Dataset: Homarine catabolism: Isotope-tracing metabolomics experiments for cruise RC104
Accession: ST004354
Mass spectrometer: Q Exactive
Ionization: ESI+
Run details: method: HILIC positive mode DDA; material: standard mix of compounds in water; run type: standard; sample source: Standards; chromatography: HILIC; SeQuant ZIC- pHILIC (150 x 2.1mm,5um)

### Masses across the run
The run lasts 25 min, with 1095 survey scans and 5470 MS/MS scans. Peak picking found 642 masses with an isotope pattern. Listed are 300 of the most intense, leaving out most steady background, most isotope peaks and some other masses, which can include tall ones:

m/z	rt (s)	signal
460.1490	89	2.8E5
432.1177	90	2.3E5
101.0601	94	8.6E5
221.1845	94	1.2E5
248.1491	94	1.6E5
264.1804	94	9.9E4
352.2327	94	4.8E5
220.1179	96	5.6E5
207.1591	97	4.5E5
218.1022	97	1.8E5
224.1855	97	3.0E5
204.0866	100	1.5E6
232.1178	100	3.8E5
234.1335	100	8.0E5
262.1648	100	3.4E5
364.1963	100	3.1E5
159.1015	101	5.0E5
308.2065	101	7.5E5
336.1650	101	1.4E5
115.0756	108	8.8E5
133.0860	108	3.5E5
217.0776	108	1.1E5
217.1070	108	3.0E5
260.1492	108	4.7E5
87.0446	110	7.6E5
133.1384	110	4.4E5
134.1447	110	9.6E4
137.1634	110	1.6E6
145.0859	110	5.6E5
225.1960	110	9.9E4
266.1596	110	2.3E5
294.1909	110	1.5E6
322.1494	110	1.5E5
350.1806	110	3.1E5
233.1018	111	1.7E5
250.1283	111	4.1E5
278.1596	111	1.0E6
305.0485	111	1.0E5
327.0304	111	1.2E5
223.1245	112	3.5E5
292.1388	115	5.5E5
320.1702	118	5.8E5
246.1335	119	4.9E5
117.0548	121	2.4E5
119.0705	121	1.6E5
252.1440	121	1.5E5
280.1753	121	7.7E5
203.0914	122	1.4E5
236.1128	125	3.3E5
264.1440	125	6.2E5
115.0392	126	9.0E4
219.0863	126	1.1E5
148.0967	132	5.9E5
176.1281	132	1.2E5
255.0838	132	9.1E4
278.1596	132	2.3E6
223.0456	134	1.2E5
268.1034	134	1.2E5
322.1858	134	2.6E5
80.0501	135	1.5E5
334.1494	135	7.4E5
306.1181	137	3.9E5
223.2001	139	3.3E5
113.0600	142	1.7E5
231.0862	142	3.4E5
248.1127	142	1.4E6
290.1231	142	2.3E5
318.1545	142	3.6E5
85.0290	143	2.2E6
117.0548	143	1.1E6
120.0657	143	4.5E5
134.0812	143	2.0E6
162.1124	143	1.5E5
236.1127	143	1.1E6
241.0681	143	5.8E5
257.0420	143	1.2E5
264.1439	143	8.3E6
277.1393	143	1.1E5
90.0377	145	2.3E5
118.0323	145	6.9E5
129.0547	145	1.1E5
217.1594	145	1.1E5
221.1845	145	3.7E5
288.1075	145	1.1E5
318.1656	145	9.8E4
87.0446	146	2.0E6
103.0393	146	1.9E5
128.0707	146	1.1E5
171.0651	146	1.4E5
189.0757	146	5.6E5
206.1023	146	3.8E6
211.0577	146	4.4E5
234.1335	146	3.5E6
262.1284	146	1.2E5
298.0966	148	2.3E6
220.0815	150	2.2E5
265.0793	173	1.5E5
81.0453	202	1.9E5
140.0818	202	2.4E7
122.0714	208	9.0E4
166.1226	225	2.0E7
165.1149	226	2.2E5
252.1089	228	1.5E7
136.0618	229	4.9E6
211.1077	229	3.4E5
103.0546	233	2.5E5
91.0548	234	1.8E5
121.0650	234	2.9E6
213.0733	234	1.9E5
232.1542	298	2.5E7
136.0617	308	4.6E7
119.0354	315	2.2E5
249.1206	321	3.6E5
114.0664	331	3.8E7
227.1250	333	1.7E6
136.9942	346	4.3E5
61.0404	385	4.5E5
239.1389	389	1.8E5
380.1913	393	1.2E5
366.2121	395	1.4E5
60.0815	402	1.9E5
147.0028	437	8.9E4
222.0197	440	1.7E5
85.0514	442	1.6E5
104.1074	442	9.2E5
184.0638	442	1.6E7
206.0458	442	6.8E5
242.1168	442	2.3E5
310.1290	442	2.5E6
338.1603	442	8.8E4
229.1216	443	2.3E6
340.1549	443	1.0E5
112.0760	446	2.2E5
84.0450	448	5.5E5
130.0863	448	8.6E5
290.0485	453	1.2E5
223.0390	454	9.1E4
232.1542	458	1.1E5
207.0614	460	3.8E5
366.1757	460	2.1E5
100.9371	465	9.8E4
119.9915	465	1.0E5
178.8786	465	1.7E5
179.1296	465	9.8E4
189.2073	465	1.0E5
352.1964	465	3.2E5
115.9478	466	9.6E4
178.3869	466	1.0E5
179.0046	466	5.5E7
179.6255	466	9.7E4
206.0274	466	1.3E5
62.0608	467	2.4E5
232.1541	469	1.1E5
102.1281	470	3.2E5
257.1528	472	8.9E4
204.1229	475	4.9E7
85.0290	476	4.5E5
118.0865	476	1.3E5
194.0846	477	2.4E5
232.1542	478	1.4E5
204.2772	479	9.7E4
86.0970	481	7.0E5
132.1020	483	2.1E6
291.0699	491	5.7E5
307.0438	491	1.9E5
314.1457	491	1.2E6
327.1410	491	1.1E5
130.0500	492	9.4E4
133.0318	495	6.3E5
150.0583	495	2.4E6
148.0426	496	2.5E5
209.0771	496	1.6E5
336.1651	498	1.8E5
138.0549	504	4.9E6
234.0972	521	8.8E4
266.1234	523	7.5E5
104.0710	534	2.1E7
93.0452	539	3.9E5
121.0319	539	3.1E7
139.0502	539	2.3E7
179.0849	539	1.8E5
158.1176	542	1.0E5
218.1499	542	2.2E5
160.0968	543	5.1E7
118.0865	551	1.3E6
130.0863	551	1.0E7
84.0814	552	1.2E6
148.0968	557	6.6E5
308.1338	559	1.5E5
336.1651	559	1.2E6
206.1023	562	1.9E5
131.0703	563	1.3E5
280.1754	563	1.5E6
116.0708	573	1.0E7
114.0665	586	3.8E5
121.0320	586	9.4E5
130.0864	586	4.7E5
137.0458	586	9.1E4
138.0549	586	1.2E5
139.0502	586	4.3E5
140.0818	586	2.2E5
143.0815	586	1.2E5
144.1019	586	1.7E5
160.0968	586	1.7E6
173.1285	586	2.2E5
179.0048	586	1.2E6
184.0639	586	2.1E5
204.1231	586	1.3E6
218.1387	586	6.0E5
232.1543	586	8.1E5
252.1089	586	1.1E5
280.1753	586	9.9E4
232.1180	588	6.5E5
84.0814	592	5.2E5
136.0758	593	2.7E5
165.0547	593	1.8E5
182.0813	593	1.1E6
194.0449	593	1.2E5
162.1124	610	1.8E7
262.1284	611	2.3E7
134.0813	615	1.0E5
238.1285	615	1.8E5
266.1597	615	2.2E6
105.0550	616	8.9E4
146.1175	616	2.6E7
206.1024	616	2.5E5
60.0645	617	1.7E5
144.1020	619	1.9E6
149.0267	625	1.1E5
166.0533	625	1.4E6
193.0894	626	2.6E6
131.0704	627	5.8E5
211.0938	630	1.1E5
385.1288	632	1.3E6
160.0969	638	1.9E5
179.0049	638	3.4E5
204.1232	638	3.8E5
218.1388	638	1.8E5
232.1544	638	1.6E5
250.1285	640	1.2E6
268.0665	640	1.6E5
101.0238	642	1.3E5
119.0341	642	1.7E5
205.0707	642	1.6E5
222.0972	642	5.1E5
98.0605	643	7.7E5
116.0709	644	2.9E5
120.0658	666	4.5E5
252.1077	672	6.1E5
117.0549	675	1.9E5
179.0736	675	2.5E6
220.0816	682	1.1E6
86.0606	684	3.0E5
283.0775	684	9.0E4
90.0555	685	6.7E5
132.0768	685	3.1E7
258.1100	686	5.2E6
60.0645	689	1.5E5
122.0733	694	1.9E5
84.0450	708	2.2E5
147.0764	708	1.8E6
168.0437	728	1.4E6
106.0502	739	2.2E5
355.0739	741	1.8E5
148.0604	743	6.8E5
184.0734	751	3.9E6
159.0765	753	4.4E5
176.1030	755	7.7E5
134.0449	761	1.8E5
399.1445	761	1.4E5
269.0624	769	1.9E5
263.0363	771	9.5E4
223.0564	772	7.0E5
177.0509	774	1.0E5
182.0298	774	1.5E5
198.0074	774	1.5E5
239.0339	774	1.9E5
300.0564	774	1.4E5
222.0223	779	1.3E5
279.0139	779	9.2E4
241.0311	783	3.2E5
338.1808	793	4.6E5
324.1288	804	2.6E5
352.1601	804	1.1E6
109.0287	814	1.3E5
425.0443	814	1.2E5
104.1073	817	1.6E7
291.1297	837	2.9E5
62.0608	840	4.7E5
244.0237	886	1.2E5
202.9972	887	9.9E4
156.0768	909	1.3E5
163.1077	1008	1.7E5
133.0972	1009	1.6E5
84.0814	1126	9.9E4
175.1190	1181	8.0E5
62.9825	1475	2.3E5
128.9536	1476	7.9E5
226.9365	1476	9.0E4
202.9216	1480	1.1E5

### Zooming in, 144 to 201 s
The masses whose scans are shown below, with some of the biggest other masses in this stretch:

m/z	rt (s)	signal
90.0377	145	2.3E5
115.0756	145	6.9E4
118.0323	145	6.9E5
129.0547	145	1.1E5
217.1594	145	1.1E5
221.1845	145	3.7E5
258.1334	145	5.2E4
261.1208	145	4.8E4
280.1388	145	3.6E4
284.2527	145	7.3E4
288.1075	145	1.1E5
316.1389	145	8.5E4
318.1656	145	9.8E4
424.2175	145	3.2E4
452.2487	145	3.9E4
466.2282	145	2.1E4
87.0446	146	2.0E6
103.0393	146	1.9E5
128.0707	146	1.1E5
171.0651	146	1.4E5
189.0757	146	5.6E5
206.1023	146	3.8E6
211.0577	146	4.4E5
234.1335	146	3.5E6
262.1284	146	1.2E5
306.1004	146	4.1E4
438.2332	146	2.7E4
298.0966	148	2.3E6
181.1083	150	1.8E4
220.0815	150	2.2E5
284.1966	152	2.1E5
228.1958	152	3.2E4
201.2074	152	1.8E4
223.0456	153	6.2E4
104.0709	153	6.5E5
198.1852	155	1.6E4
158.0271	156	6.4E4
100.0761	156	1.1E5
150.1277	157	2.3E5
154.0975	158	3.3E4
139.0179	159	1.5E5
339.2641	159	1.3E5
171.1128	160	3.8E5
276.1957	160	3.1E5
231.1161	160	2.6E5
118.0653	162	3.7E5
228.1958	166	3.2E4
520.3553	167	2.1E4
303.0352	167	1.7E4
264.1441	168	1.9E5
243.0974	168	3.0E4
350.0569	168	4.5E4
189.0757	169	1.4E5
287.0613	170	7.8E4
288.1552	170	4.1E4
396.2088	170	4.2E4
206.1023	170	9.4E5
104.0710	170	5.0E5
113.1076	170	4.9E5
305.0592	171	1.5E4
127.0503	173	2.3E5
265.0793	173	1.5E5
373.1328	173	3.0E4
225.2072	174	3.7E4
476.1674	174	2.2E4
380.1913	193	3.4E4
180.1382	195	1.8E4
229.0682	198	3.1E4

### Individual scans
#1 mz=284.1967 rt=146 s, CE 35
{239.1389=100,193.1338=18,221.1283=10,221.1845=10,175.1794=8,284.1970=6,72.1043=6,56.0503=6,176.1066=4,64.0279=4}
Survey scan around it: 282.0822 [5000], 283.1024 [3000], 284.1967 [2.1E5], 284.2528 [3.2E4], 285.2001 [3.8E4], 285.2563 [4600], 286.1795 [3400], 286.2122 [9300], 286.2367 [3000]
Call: Tentative composition C14H26N3O3+. This scan alone may not settle the call. Estimated probability 0.84.
Fragment ions:
  m/z 56.0503 C3H6N+
  m/z 176.1066 C11H14NO+
  m/z 193.1338 C11H17N2O+ loss of C3H9NO2
  m/z 221.1283 C12H17N2O2+
  m/z 239.1389 C12H19N2O3+ loss of C2H7N
  m/z 284.1970 C14H26N3O3+ (precursor)

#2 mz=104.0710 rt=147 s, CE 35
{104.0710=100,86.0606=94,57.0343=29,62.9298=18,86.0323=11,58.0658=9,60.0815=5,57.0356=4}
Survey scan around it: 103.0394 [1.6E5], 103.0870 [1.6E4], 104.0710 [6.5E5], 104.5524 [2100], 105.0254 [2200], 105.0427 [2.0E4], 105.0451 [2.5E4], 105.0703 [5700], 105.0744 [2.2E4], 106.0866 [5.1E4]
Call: Likely 3-aminoisobutanoic acid, CC(CN)C(=O)O (C4H9NO2, [M+H]+). Estimated probability 0.78.
Chance of each structure for C4H9NO2 [M+H]+:
  78% 3-aminoisobutanoic acid, CC(CN)C(=O)O
  22% none of these
Fragment ions:
  m/z 57.0343 C3H5O+ loss of CH5NO
  m/z 58.0658 C3H8N+ loss of CH2O2
  m/z 60.0815 C3H10N+ loss of CO2
  m/z 86.0606 C4H8NO+ loss of H2O
  m/z 104.0710 C4H10NO2+ (precursor)

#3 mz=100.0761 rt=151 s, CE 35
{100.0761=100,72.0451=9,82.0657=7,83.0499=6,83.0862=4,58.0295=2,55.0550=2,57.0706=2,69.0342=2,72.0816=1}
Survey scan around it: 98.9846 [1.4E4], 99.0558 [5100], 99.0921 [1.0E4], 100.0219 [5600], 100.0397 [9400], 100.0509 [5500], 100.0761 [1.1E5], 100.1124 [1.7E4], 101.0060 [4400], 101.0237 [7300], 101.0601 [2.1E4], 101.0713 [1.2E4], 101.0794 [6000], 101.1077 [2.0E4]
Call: Ion C5H10NO+, likely [M+H]+ of C5H9NO; structure open. Estimated probability 0.87.
Chance of each structure for C5H9NO [M+H]+:
  16% Butyl isocyanate, CCCCN=C=O
  7% 4-ethylazetidin-2-one, CCC1CC(=O)N1
  77% none of these
Fragment ions:
  m/z 55.0550 C4H7+ loss of CH3NO
  m/z 57.0706 C4H9+ loss of HNCO
  m/z 58.0295 C2H4NO+ loss of C3H6
  m/z 69.0342 C4H5O+ loss of CH5N
  m/z 72.0451 C3H6NO+ loss of C2H4
  m/z 72.0816 C4H10N+ loss of CO
  m/z 82.0657 C5H8N+ loss of H2O
  m/z 83.0499 C5H7O+ loss of NH3
  m/z 100.0761 C5H10NO+ (precursor)

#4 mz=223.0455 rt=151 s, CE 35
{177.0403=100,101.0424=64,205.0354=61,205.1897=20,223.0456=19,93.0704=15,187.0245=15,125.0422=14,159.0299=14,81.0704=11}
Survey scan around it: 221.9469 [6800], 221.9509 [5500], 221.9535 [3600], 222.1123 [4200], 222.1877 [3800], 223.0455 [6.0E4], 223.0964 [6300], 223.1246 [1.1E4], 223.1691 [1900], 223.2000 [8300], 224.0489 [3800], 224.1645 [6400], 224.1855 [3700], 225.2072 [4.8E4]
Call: Ion C8H15O3S2+, likely [M+H]+ of C8H14O3S2; structure open. Estimated probability 0.96.
Chance of each structure for C8H14O3S2 [M+H]+:
  16% O=C(O)C(O)CCCC1CCSS1 (in silico)
  7% 5-(1-oxodithiolan-3-yl)pentanoic acid, O=C(O)CCCCC1CC[S+]([O-])S1
  3% 2-(dithiolan-4-yl)-2-hydroxypentanoic acid, CCCC(O)(C(=O)O)C1CSSC1
  3% 5-(2-oxodithiolan-3-yl)pentanoic acid, O=C(O)CCCCC1CCS[S+]1[O-]
  3% 5-(5-hydroxydithiolan-3-yl)pentanoic acid, O=C(O)CCCCC1CC(O)SS1
  68% none of these
Fragment ions:
  m/z 81.0704 C6H9+ loss of C2H6O3S2
  m/z 93.0704 C7H9+
  m/z 101.0424 C5H9S+ loss of C3H6O3S
  m/z 125.0422 C7H9S+
  m/z 159.0299 C7H11S2+ loss of CH2O2 + H2O
  m/z 177.0403 C7H13OS2+ loss of CH2O2
  m/z 187.0245 C8H11OS2+ loss of 2 H2O
  m/z 205.0354 C8H13O2S2+ loss of H2O
  m/z 223.0456 C8H15O3S2+ (precursor)

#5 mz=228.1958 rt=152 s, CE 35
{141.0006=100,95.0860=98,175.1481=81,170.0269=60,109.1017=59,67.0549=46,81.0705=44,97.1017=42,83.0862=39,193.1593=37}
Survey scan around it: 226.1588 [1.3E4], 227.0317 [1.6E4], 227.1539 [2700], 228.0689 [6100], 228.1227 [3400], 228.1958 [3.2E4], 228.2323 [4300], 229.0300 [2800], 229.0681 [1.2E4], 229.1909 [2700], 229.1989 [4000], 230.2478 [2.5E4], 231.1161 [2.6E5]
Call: Ion formula C13H26NO2+; adduct and structure open. Estimated probability 1.00.
Fragment ions:
  m/z 67.0549 C5H7+ loss of C8H19NO2
  m/z 81.0705 C6H9+ loss of C7H17NO2
  m/z 83.0862 C6H11+ loss of C7H15NO2
  m/z 95.0860 C7H11+ loss of C6H15NO2
  m/z 97.1017 C7H13+ loss of C6H13NO2
  m/z 109.1017 C8H13+ loss of C5H13NO2
  m/z 175.1481 C13H19+ loss of 2 H2O + NH3
  m/z 193.1593 C13H21O+ loss of H2O + NH3

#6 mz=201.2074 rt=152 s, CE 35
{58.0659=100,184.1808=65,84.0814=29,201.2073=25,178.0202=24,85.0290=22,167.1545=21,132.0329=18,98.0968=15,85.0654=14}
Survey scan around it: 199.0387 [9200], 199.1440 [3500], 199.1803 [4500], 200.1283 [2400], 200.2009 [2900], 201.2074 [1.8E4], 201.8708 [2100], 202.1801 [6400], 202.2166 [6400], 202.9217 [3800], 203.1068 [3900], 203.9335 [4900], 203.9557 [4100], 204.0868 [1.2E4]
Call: Ion C10H25N4+, likely [M+H]+ of C10H24N4; structure open. Estimated probability 0.94.
Chance of each structure for C10H24N4 [M+H]+:
  29% Cyclam, C1CNCCNCCCNCCNC1
  12% 3-[4-(3-aminopropyl)piperazin-1-yl]propan-1-amine, NCCCN1CCN(CCCN)CC1
  59% none of these
Fragment ions:
  m/z 58.0659 C3H8N+ loss of C7H17N3
  m/z 84.0814 C5H10N+ loss of C5H15N3
  m/z 98.0968 C6H12N+ loss of C4H13N3
  m/z 184.1808 C10H22N3+ loss of NH3
  m/z 201.2073 C10H25N4+ (precursor)

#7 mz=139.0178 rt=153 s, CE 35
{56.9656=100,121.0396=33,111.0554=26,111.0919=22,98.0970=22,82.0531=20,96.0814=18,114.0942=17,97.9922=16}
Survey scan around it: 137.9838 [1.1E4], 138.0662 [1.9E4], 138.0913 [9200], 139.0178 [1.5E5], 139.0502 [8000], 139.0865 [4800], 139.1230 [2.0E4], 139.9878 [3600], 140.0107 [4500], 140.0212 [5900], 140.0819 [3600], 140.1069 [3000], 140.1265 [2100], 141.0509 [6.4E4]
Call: Probably not a sample metabolite as such: calcium adduct ion, CaC4H7N2O+. This scan alone may not settle the call. Estimated probability 0.90.

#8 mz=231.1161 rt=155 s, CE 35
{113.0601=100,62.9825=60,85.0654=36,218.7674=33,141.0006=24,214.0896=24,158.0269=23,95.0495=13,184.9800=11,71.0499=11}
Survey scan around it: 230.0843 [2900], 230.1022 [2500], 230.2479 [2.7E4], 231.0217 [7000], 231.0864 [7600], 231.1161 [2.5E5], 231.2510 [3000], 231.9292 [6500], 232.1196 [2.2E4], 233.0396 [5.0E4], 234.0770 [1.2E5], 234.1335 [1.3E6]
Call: Tentative composition C10H19N2O2S+. Estimated probability 0.59.
Fragment ions:
  m/z 71.0499 C4H7O+ loss of C6H12N2OS
  m/z 85.0654 C5H9O+ loss of C5H10N2OS
  m/z 95.0495 C6H7O+ loss of C4H12N2OS
  m/z 113.0601 C6H9O2+ loss of C4H10N2S
  m/z 158.0269 C6H8NO2S+ loss of C4H11N
  m/z 214.0896 C10H16NO2S+ loss of NH3

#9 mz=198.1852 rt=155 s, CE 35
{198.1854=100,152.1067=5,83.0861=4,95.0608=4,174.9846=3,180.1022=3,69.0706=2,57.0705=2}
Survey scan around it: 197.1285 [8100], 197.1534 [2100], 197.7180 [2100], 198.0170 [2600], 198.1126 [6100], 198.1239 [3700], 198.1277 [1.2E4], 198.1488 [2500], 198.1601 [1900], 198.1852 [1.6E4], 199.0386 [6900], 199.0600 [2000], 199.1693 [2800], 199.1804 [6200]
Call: Ion formula C12H24NO+; adduct and structure open. The spectrum may be mixed.

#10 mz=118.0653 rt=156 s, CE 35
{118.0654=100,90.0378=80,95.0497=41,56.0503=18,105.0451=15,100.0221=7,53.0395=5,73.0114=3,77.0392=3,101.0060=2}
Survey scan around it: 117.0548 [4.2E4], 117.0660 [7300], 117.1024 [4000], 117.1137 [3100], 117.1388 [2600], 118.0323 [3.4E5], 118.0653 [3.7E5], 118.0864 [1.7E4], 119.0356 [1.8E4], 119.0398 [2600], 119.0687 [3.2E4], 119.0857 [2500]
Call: Tentative composition C8H8N+. This scan alone may not settle the call.

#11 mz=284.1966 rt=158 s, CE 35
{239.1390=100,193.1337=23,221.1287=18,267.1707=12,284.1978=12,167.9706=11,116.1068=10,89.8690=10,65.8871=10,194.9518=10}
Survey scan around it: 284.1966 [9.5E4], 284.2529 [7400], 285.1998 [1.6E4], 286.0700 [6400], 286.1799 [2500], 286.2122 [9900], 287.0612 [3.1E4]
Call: Tentative composition C14H26N3O3+. Another ion of the same compound would help confirm this. Estimated probability 0.88.
Fragment ions:
  m/z 116.1068 C6H14NO+ loss of C8H12N2O2
  m/z 193.1337 C11H17N2O+ loss of C3H9NO2
  m/z 221.1287 C12H17N2O2+
  m/z 239.1390 C12H19N2O3+ loss of C2H7N
  m/z 267.1707 C14H23N2O3+ loss of NH3
  m/z 284.1978 C14H26N3O3+ (precursor)

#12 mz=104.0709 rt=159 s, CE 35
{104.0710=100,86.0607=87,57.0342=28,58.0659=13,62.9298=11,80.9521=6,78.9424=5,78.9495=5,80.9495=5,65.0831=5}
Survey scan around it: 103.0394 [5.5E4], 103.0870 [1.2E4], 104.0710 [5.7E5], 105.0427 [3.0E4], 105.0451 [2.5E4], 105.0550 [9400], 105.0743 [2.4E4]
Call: Tentative composition C4H10NO2+. Another ion of the same compound would help confirm this. Estimated probability 0.87.
Fragment ions:
  m/z 57.0342 C3H5O+ loss of CH5NO
  m/z 58.0659 C3H8N+ loss of CH2O2
  m/z 86.0607 C4H8NO+ loss of H2O
  m/z 104.0710 C4H10NO2+ (precursor)

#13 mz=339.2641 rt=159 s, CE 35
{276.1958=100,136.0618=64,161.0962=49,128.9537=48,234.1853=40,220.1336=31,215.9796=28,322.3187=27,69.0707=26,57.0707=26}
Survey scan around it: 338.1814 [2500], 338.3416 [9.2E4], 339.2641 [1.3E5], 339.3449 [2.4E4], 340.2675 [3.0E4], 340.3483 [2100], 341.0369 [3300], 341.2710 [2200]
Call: Fragments with one fitting formula: 161.0962 C11H13O+, 136.0618 C5H6N5+. Commonly read as 136.0618 (protonated adenine), though other structures fit.

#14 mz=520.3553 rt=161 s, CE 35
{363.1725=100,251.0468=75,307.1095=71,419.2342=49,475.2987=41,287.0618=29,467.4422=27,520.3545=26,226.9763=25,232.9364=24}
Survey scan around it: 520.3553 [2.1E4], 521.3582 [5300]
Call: Tentative composition C30H51NO4P+. This scan alone may not settle the call. Estimated probability 0.86.
Fragment ions:
  m/z 251.0468 C12H12O4P+
  m/z 307.1095 C16H20O4P+
  m/z 363.1725 C20H28O4P+ loss of C10H23N
  m/z 475.2987 C28H44O4P+ loss of C2H7N
  m/z 520.3545 C30H51NO4P+ (precursor)

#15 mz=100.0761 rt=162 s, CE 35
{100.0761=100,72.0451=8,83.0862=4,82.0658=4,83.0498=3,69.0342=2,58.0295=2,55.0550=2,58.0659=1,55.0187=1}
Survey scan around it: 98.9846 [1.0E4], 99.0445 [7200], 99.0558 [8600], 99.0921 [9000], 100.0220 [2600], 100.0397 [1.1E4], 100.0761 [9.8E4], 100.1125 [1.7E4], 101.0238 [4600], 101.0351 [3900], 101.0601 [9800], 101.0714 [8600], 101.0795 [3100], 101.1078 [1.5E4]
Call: Ion C5H10NO+, likely [M+H]+ of C5H9NO; structure open. Estimated probability 0.88.
Chance of each structure for C5H9NO [M+H]+:
  17% Butyl isocyanate, CCCCN=C=O
  7% 4-ethylazetidin-2-one, CCC1CC(=O)N1
  76% none of these
Fragment ions:
  m/z 55.0187 C3H3O+ loss of C2H7N
  m/z 55.0550 C4H7+ loss of CH3NO
  m/z 58.0295 C2H4NO+ loss of C3H6
  m/z 58.0659 C3H8N+ loss of C2H2O
  m/z 69.0342 C4H5O+ loss of CH5N
  m/z 72.0451 C3H6NO+ loss of C2H4
  m/z 82.0658 C5H8N+ loss of H2O
  m/z 83.0498 C5H7O+ loss of NH3
  m/z 100.0761 C5H10NO+ (precursor)

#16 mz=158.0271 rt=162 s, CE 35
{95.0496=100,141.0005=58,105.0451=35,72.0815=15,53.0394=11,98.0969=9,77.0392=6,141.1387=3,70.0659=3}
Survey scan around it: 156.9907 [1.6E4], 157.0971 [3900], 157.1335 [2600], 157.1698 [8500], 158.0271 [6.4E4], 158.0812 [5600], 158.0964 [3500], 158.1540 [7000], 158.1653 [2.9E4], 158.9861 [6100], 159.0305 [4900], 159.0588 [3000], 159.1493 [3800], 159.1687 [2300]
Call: Benzenesulfonamide, C6H7NO2S, [M+H]+, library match (level 2). SMILES c1ccc(S(=N)(=O)O)cc1.
Fragment ions:
  m/z 53.0394 C4H5+ loss of C2H3NO2S
  m/z 77.0392 C6H5+ phenyl
  m/z 95.0496 C6H7O+ loss of HNOS
  m/z 141.0005 C6H5O2S+ loss of NH3

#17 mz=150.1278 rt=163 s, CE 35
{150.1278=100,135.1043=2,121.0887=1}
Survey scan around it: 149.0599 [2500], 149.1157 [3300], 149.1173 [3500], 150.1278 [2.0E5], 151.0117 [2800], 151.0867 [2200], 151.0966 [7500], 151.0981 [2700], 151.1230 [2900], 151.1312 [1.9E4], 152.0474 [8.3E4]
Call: Ion formula C10H16N+; adduct and structure open. Estimated probability 1.00.
Fragment ions:
  m/z 121.0887 C8H11N+•
  m/z 135.1043 C9H13N+•
  m/z 150.1278 C10H16N+ (precursor)

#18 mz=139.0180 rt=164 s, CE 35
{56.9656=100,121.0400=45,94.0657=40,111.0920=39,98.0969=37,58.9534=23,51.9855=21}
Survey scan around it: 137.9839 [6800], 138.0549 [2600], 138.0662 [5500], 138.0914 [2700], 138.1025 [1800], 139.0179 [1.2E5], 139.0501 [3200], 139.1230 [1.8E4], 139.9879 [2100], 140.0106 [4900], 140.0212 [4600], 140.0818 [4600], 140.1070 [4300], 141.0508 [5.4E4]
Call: Probably not a sample metabolite as such: calcium adduct ion, CaC4H7N2O+. This scan alone may not settle the call. Estimated probability 0.90.

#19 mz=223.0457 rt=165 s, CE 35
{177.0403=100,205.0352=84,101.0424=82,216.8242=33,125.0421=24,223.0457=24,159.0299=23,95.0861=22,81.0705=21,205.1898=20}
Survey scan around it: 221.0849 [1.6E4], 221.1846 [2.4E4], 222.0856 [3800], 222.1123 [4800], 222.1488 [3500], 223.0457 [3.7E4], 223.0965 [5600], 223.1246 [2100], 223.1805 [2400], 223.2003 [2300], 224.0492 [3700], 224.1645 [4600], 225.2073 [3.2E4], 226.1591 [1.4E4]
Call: Ion C8H15O3S2+, likely [M+H]+ of C8H14O3S2; structure open. Estimated probability 0.96.
Chance of each structure for C8H14O3S2 [M+H]+:
  16% O=C(O)C(O)CCCC1CCSS1 (in silico)
  7% 5-(1-oxodithiolan-3-yl)pentanoic acid, O=C(O)CCCCC1CC[S+]([O-])S1
  3% 2-(dithiolan-4-yl)-2-hydroxypentanoic acid, CCCC(O)(C(=O)O)C1CSSC1
  3% 5-(2-oxodithiolan-3-yl)pentanoic acid, O=C(O)CCCCC1CCS[S+]1[O-]
  3% 5-(5-hydroxydithiolan-3-yl)pentanoic acid, O=C(O)CCCCC1CC(O)SS1
  68% none of these
Fragment ions:
  m/z 81.0705 C6H9+ loss of C2H6O3S2
  m/z 95.0861 C7H11+ loss of CH4O3S2
  m/z 101.0424 C5H9S+ loss of C3H6O3S
  m/z 125.0421 C7H9S+
  m/z 159.0299 C7H11S2+ loss of CH2O2 + H2O
  m/z 177.0403 C7H13OS2+ loss of CH2O2
  m/z 205.0352 C8H13O2S2+ loss of H2O
  m/z 223.0457 C8H15O3S2+ (precursor)

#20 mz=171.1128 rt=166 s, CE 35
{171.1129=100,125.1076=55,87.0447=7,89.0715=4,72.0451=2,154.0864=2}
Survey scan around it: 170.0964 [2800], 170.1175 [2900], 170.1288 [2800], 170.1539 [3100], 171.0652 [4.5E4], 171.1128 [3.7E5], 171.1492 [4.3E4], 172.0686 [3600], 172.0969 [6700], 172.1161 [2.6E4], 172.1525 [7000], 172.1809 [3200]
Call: Ion C8H15N2O2+, likely [M+H]+ of C8H14N2O2; structure open. Estimated probability 0.85. Class: Carboxylic acids and derivatives.
Fragment ions:
  m/z 87.0447 C4H7O2+ loss of C4H8N2
  m/z 89.0715 C3H9N2O+ loss of C5H6O
  m/z 125.1076 C7H13N2+ loss of CH2O2
  m/z 171.1129 C8H15N2O2+ (precursor)

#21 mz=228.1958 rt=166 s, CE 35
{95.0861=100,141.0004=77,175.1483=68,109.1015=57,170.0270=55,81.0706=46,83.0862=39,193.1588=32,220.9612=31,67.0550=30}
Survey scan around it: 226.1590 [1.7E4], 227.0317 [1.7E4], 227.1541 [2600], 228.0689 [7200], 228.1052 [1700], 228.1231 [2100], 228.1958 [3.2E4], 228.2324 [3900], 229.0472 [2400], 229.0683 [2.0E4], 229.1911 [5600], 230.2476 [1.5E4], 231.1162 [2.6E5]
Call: Ion formula C13H26NO2+; adduct and structure open. Estimated probability 1.00.
Fragment ions:
  m/z 67.0550 C5H7+ loss of C8H19NO2
  m/z 81.0706 C6H9+ loss of C7H17NO2
  m/z 83.0862 C6H11+ loss of C7H15NO2
  m/z 95.0861 C7H11+ loss of C6H15NO2
  m/z 109.1015 C8H13+ loss of C5H13NO2
  m/z 175.1483 C13H19+ loss of 2 H2O + NH3
  m/z 193.1588 C13H21O+ loss of H2O + NH3

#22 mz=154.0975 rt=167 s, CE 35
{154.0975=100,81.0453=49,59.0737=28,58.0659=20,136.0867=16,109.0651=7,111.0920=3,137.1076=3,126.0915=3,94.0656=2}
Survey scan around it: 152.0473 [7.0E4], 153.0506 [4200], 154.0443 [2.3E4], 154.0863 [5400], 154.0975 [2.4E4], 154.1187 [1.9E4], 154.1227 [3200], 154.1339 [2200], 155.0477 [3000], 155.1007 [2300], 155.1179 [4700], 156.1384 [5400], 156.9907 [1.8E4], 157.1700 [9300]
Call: Ion formula C7H12N3O+; adduct and structure open. Estimated probability 0.94.
Fragment ions:
  m/z 58.0659 C3H8N+ loss of C4H4N2O
  m/z 81.0453 C4H5N2+ loss of C3H7NO
  m/z 94.0656 C6H8N+ loss of CH4N2O
  m/z 111.0920 C6H11N2+ loss of HNCO
  m/z 136.0867 C7H10N3+ loss of H2O
  m/z 154.0975 C7H12N3O+ (precursor)

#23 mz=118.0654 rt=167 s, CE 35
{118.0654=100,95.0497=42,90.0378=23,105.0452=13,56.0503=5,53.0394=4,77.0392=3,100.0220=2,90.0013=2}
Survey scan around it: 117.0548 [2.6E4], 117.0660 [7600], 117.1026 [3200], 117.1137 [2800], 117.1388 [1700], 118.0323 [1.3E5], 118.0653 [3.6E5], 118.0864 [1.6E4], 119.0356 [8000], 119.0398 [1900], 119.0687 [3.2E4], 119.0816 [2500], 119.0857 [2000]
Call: Tentative composition C8H8N+.

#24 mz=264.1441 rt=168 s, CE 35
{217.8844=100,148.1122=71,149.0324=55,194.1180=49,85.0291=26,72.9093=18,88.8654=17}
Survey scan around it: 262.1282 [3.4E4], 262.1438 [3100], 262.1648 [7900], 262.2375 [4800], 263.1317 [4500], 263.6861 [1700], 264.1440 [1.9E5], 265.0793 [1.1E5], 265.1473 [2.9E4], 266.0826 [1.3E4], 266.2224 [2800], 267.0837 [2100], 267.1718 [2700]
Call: Fragments with one fitting formula: 85.0291 C4H5O2+.

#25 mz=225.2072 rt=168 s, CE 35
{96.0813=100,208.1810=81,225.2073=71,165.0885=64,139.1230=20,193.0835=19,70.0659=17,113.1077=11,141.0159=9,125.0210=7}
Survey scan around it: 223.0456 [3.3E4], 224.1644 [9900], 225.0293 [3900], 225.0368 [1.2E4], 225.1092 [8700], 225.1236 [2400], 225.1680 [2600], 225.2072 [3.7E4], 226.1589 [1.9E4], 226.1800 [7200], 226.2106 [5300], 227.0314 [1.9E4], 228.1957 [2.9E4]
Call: Ion C12H25N4+, likely [M+H]+ of C12H24N4; structure open. Estimated probability 0.89.
Chance of each structure for C12H24N4 [M+H]+:
  14% CC1CC2NC(C)NC3NC(C)CC(N1)C23
  10% 5,12-dimethyl-1,4,8,11-tetrazacyclotetradeca-4,11-diene, CC1=NCCNCCC(C)=NCCNCC1
  4% CC1CC2NC(C)CC3NC(C)CC(N1)N32
  72% none of these
Fragment ions:
  m/z 70.0659 C4H8N+ loss of C8H17N3
  m/z 96.0813 C6H10N+ loss of C6H15N3
  m/z 113.1077 C6H13N2+ loss of C6H12N2
  m/z 139.1230 C8H15N2+ loss of C4H10N2
  m/z 208.1810 C12H22N3+ loss of NH3
  m/z 225.2073 C12H25N4+ (precursor)

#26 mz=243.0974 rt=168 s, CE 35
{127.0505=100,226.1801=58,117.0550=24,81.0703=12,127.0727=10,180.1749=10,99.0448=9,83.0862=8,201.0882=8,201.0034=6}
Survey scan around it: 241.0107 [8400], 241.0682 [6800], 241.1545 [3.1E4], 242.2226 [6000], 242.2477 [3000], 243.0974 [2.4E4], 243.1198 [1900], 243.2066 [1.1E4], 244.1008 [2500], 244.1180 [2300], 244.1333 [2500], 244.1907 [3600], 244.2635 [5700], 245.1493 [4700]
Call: Likely Thymidine, Cc1cn(C2CC(O)C(CO)O2)c(=O)[nH]c1=O (C10H14N2O5, [M+H]+). Estimated probability 0.79.
Chance of each structure for C10H14N2O5 [M+H]+:
  79% Thymidine, Cc1cn(C2CC(O)C(CO)O2)c(=O)[nH]c1=O
  4% CC=C1C(=O)NC(=O)N1C1CC(O)C(CO)O1
  17% none of these
Fragment ions:
  m/z 81.0703 C6H9+ loss of C4H6N2O5
  m/z 83.0862 C6H11+ loss of C4H4N2O5
  m/z 99.0448 C5H7O2+ loss of C5H8N2O3
  m/z 117.0550 C5H9O3+ (*C1CC(O)C(CO)O1)
  m/z 127.0505 C5H7N2O2+ (*n1cc(C)c(=O)[nH]c1=O)
  m/z 201.0882 C8H13N2O4+ loss of C2H2O

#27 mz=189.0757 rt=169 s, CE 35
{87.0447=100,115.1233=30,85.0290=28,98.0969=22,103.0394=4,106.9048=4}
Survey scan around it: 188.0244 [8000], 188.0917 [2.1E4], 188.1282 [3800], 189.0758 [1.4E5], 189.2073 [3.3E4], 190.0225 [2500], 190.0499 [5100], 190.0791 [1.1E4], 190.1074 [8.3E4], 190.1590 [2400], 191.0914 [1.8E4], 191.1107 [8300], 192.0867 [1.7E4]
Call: Ion formula C8H13O5+; adduct and structure open. Estimated probability 0.94.
Chance of each structure for C8H12O5 [M+H]+:
  7% 4-(3-oxobutanoyloxy)butanoic acid, CC(=O)CC(=O)OCCCC(=O)O (in silico)
  4% 2-acetyloxyethyl 3-oxobutanoate, CC(=O)CC(=O)OCCOC(C)=O
  89% none of these
Fragment ions:
  m/z 85.0290 C4H5O2+ loss of C4H8O3
  m/z 87.0447 C4H7O2+ loss of C4H6O3

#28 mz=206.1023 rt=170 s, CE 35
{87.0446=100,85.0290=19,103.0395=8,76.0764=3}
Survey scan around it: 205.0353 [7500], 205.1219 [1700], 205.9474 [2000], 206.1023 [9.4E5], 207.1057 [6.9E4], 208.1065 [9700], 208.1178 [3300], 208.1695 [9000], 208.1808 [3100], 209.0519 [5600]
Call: Ion formula C8H16NO5+; adduct and structure open. Estimated probability 0.99.
Fragment ions:
  m/z 85.0290 C4H5O2+ loss of C4H11NO3
  m/z 87.0446 C4H7O2+ loss of C4H9NO3
  m/z 103.0395 C4H7O3+ loss of C4H9NO2

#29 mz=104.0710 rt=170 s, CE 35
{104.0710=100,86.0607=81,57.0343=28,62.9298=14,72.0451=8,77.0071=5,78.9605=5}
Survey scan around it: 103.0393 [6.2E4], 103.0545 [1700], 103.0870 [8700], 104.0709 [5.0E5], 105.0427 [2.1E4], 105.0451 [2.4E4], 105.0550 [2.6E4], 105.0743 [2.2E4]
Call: Likely 3-aminoisobutanoic acid, CC(CN)C(=O)O (C4H9NO2, [M+H]+). Estimated probability 0.77.
Chance of each structure for C4H9NO2 [M+H]+:
  77% 3-aminoisobutanoic acid, CC(CN)C(=O)O
  23% none of these
Fragment ions:
  m/z 57.0343 C3H5O+ loss of CH5NO
  m/z 72.0451 C3H6NO+ loss of CH4O
  m/z 86.0607 C4H8NO+ loss of H2O
  m/z 104.0710 C4H10NO2+ (precursor)

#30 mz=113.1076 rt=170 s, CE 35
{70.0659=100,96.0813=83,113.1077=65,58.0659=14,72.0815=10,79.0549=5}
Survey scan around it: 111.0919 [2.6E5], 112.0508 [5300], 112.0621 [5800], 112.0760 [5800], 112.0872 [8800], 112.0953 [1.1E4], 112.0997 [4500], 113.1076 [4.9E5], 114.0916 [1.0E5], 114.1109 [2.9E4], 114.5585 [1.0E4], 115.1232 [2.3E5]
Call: Ion C6H13N2+, likely [M+H]+ of C6H12N2; structure open. Estimated probability 0.96.
Fragment ions:
  m/z 58.0659 C3H8N+ loss of C3H5N
  m/z 70.0659 C4H8N+ loss of C2H5N
  m/z 72.0815 C4H10N+ loss of C2H3N
  m/z 96.0813 C6H10N+ loss of NH3
  m/z 113.1077 C6H13N2+ (precursor)

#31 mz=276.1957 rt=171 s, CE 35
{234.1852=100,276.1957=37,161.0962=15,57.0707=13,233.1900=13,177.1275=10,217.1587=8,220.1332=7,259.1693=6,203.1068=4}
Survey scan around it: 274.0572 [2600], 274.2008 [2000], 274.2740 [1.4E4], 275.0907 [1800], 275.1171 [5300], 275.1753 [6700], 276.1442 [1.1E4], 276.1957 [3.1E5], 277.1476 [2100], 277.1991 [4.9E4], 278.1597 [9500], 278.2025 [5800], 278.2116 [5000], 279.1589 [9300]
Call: Ion formula C17H26NO2+; adduct and structure open. Estimated probability 0.93.
Chance of each structure for C17H25NO2 [M+H]+:
  10% CC(C)(C)c1cc(C2CC(=O)N2)cc(C(C)(C)C)c1O (in silico)
  3% 3-(3,5-ditert-butyl-2-hydroxyphenyl)prop-2-enamide, CC(C)(C)c1cc(C=CC(N)=O)c(O)c(C(C)(C)C)c1
  87% none of these
Fragment ions:
  m/z 57.0707 C4H9+
  m/z 161.0962 C11H13O+ loss of C6H13NO
  m/z 177.1275 C12H17O+ loss of C5H9NO
  m/z 217.1587 C15H21O+ loss of C2H5NO
  m/z 220.1332 C13H18NO2+ loss of C4H8
  m/z 233.1900 C16H25O+ loss of HNCO
  m/z 234.1852 C15H24NO+ loss of C2H2O
  m/z 259.1693 C17H23O2+ loss of NH3
  m/z 276.1957 C17H26NO2+ (precursor)

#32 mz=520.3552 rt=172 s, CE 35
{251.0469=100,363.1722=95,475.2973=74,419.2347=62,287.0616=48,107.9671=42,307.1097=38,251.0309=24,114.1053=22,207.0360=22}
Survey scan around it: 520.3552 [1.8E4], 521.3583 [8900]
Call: Ion C30H51NO4P+, likely [M+NH4]+ of C30H47O4P; structure open. Estimated probability 0.82.
Chance of each structure for C30H47O4P [M+NH4]+:
  51% bis(2,4-ditert-butylphenyl) ethyl phosphate, CCOP(=O)(Oc1ccc(C(C)(C)C)cc1C(C)(C)C)Oc1ccc(C(C)(C)C)cc1C(C)(C)C
  49% none of these
Fragment ions:
  m/z 251.0469 C12H12O4P+
  m/z 307.1097 C16H20O4P+
  m/z 363.1722 C20H28O4P+ loss of C10H23N
  m/z 419.2347 C24H36O4P+ loss of C6H15N

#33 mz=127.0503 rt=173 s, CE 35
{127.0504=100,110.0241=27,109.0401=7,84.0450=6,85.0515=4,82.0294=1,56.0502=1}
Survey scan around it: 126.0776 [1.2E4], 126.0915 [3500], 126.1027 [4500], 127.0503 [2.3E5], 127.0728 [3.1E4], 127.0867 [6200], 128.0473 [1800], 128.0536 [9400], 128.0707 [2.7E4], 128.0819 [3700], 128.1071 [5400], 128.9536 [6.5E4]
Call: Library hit: Thymine; C5H6N2O2; [M+H]+; Cc1c[nH]c(=O)[nH]c1=O.
Fragment ions:
  m/z 56.0502 C3H6N+ loss of C2HNO2
  m/z 82.0294 C4H4NO+ loss of CH3NO
  m/z 84.0450 C4H6NO+ loss of HNCO
  m/z 109.0401 C5H5N2O+ loss of H2O
  m/z 110.0241 C5H4NO2+ loss of NH3
  m/z 127.0504 C5H7N2O2+ (precursor)

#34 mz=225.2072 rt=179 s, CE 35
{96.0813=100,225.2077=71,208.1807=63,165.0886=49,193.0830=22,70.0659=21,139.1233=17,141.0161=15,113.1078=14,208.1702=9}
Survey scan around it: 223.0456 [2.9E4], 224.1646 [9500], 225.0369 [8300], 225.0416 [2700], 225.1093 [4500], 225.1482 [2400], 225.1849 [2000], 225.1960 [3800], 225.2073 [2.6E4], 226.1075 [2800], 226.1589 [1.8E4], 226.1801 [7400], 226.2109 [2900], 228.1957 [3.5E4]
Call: Ion C12H25N4+, likely [M+H]+ of C12H24N4; structure open. Estimated probability 0.88.
Chance of each structure for C12H24N4 [M+H]+:
  13% CC1CC2NC(C)NC3NC(C)CC(N1)C23
  10% 5,12-dimethyl-1,4,8,11-tetrazacyclotetradeca-4,11-diene, CC1=NCCNCCC(C)=NCCNCC1
  4% CC1CC2NC(C)CC3NC(C)CC(N1)N32
  73% none of these
Fragment ions:
  m/z 70.0659 C4H8N+ loss of C8H17N3
  m/z 96.0813 C6H10N+ loss of C6H15N3
  m/z 113.1078 C6H13N2+ loss of C6H12N2
  m/z 139.1233 C8H15N2+ loss of C4H10N2
  m/z 208.1807 C12H22N3+ loss of NH3
  m/z 225.2077 C12H25N4+ (precursor)

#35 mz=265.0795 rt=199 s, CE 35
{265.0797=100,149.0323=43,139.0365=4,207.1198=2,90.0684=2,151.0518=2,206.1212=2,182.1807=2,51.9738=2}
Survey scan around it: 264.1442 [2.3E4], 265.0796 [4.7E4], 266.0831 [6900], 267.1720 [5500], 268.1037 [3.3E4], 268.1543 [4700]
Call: This mass peaks at the same time as that of scan 26, and together they fit one molecule, C10H14N2O5, as [M+H]+ there and [M+Na]+ here. [M+Na]+ of C10H14N2O5; best candidate, uncertain: Thymidine, Cc1cn(C2CC(O)C(CO)O2)c(=O)[nH]c1=O. Estimated probability 0.56.
Chance of each structure for C10H14N2O5 [M+Na]+:
  56% Thymidine, Cc1cn(C2CC(O)C(CO)O2)c(=O)[nH]c1=O
  44% none of these
Fragment ions:
  m/z 139.0365 C5H8NaO3+ loss of C5H6N2O2
  m/z 149.0323 C5H6N2NaO2+ loss of C5H8O3
  m/z 265.0797 C10H14N2NaO5+ (precursor)

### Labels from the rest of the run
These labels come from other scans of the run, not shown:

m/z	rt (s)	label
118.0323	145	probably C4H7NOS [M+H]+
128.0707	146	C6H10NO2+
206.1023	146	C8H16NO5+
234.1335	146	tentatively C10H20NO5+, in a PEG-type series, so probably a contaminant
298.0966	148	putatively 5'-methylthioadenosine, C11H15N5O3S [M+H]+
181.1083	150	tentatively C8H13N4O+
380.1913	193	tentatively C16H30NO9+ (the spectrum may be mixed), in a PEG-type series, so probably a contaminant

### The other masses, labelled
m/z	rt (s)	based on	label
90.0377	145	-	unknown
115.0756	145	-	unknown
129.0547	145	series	probably an ethoxylated polymer, in a series 44.026 Da apart in neutral mass
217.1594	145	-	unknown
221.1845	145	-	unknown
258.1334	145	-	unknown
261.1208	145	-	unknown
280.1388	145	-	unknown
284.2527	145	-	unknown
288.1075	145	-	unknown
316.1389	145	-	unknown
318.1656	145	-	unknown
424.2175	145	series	probably an ethoxylated polymer, in a series 44.026 Da apart in neutral mass
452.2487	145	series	probably an ethoxylated polymer, in a series 44.026 Da apart in neutral mass
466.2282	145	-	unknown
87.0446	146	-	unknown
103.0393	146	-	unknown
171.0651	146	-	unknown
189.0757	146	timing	probably [M+H]+ of the molecule that gives 206.1023 (C8H12O5)
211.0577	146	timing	probably [M+Na]+ of the molecule that gives 206.1023 (C8H12O5)
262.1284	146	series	probably an ethoxylated polymer, in a series 44.026 Da apart in neutral mass
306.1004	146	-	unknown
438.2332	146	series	probably an ethoxylated polymer, in a series 44.026 Da apart in neutral mass
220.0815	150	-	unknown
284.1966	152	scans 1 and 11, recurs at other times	tentatively C14H26N3O3+ (perhaps background, or a peak's tail)
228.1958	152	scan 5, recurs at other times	C13H26NO2+ (perhaps background, or a peak's tail)
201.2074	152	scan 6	probably C10H24N4 [M+H]+
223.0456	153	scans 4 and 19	probably C8H14O3S2 [M+H]+
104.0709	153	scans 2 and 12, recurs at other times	likely 3-aminoisobutanoic acid, C4H9NO2 [M+H]+ (perhaps background, or a peak's tail)
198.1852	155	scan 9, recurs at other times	probably C12H24NO+ (the spectrum may be mixed) (perhaps background, or a peak's tail)
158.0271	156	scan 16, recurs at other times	putatively Benzenesulfonamide, C6H7NO2S [M+H]+ (perhaps background, or a peak's tail)
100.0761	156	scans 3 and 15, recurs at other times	probably C5H9NO [M+H]+ (perhaps background, or a peak's tail)
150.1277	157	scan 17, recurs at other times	C10H16N+ (perhaps background, or a peak's tail)
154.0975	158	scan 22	C7H12N3O+
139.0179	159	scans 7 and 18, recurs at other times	probably a calcium adduct ion (perhaps background, or a peak's tail)
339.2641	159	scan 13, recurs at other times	unknown (perhaps background, or a peak's tail)
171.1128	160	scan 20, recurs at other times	probably C8H14N2O2 [M+H]+ (perhaps background, or a peak's tail)
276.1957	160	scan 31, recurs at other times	C17H26NO2+ (perhaps background, or a peak's tail)
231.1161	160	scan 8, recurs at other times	tentatively C10H19N2O2S+ (perhaps background, or a peak's tail)
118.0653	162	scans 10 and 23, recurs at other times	tentatively C8H8N+ (perhaps background, or a peak's tail)
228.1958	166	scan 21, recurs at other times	C13H26NO2+ (perhaps background, or a peak's tail)
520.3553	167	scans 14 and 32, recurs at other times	probably C30H47O4P [M+NH4]+ (perhaps background, or a peak's tail)
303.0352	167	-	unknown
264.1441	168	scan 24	unknown
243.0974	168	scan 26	likely Thymidine, C10H14N2O5 [M+H]+
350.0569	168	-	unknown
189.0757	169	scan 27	C8H13O5+
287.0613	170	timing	probably [M+2Na-H]+ of the molecule that gives 243.0974 (likely Thymidine)
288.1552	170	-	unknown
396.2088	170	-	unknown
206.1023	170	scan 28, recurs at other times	C8H16NO5+ (perhaps background, or a peak's tail)
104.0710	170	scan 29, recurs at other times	likely 3-aminoisobutanoic acid, C4H9NO2 [M+H]+ (perhaps background, or a peak's tail)
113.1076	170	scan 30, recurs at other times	probably C6H12N2 [M+H]+ (perhaps background, or a peak's tail)
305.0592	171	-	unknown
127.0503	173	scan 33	putatively Thymine, C5H6N2O2 [M+H]+
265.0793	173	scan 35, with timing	probably [M+Na]+ of the molecule that gives 243.0974 (likely Thymidine)
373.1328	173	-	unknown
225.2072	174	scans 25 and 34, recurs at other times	probably C12H24N4 [M+H]+ (perhaps background, or a peak's tail)
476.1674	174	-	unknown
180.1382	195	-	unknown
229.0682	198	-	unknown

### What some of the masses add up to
- At 146 s, 3 masses probably come from one molecule, C8H12O5: 206.1023 [M+NH4]+, 189.0757 [M+H]+ and 211.0577 [M+Na]+.
- At 168 s, 3 masses probably come from one molecule, likely Thymidine (C10H14N2O5): 243.0974 [M+H]+, 265.0793 [M+Na]+ and 287.0613 [M+2Na-H]+.